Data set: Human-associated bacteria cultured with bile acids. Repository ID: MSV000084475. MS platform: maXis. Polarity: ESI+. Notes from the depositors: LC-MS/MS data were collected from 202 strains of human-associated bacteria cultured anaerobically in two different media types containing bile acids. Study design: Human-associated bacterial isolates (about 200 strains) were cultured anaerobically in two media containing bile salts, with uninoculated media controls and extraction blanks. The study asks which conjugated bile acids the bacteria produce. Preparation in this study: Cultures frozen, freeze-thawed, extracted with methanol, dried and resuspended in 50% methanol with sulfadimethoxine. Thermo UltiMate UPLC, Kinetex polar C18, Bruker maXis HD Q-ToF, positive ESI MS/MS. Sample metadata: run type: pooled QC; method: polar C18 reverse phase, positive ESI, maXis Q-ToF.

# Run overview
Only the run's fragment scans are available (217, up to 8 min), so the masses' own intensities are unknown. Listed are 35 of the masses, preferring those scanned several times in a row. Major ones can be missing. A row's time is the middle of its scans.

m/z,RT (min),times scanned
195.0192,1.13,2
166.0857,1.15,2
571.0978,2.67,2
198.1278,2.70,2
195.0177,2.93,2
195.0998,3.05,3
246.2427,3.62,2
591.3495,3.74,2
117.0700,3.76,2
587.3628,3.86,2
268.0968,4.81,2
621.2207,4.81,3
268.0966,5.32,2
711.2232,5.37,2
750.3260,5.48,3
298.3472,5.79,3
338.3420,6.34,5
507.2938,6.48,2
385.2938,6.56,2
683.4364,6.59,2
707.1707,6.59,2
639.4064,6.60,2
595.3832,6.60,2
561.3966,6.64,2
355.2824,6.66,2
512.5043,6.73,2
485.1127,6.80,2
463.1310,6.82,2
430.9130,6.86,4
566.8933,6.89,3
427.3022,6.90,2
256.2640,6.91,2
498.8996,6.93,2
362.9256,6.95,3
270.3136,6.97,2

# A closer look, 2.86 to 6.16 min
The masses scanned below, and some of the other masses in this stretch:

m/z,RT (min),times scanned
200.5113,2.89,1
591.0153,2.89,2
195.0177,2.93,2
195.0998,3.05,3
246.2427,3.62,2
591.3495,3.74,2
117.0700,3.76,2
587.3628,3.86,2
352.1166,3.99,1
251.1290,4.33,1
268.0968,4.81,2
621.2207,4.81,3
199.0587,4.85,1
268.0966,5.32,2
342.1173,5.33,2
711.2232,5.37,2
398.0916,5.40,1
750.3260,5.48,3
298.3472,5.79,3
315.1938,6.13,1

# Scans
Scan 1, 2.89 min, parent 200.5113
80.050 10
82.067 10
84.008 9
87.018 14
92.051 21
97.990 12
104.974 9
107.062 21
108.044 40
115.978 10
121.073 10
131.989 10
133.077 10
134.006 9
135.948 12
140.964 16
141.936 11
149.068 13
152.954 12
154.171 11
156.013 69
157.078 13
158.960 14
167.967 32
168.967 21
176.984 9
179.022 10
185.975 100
Unassigned.

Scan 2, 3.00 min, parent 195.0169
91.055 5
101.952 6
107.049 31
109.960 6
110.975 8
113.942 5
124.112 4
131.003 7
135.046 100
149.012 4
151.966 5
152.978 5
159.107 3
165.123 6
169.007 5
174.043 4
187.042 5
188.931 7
Unknown.

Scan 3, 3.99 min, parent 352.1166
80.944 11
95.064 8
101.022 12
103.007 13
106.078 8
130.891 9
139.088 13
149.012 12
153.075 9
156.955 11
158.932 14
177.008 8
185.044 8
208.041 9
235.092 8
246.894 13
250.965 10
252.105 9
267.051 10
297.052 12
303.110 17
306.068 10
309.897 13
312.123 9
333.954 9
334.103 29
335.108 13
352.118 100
Best ion formula, uncertain: C18H19NNaO5+. This ion alone may not settle the call.

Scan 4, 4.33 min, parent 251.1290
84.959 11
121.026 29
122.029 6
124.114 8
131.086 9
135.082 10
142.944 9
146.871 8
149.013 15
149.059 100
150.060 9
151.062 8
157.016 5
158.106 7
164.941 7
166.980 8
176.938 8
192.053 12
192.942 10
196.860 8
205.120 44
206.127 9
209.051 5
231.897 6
Best ion formula, uncertain: C14H19O4+. This scan alone may not settle the call.

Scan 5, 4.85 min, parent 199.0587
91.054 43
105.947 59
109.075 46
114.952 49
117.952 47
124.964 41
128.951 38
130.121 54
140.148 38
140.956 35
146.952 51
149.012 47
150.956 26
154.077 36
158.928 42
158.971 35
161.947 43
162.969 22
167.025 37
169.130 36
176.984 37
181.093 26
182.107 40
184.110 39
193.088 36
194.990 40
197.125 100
Fragments with one fitting formula: 91.054 C7H7+.

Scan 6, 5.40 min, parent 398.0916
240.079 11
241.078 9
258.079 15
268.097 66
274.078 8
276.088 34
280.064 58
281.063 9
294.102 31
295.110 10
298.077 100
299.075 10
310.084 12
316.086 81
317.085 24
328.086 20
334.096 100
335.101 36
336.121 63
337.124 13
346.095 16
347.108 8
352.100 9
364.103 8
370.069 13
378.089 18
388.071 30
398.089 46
Unknown.

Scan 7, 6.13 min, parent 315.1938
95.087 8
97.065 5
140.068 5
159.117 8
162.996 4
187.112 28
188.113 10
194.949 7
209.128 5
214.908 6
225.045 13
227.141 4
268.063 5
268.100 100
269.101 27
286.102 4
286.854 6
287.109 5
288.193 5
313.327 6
Best ion formula, uncertain: C20H27O3+. This scan alone may not settle the call. Much of the strong signal is not assigned to this ion.

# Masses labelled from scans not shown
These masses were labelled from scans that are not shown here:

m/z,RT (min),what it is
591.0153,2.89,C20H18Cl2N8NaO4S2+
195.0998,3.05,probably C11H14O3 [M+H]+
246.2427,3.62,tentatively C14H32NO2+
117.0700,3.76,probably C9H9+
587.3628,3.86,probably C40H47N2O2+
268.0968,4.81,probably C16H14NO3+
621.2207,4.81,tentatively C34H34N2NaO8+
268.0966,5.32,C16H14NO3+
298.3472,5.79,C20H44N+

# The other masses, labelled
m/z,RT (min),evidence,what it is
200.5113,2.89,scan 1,no label
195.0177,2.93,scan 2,no label
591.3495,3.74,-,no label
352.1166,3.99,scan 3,tentatively C18H19NNaO5+
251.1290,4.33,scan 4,tentatively C14H19O4+
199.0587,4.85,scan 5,no label
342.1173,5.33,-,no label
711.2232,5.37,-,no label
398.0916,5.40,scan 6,no label
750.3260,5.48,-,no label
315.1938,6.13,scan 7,tentatively C20H27O3+ (the spectrum may be mixed)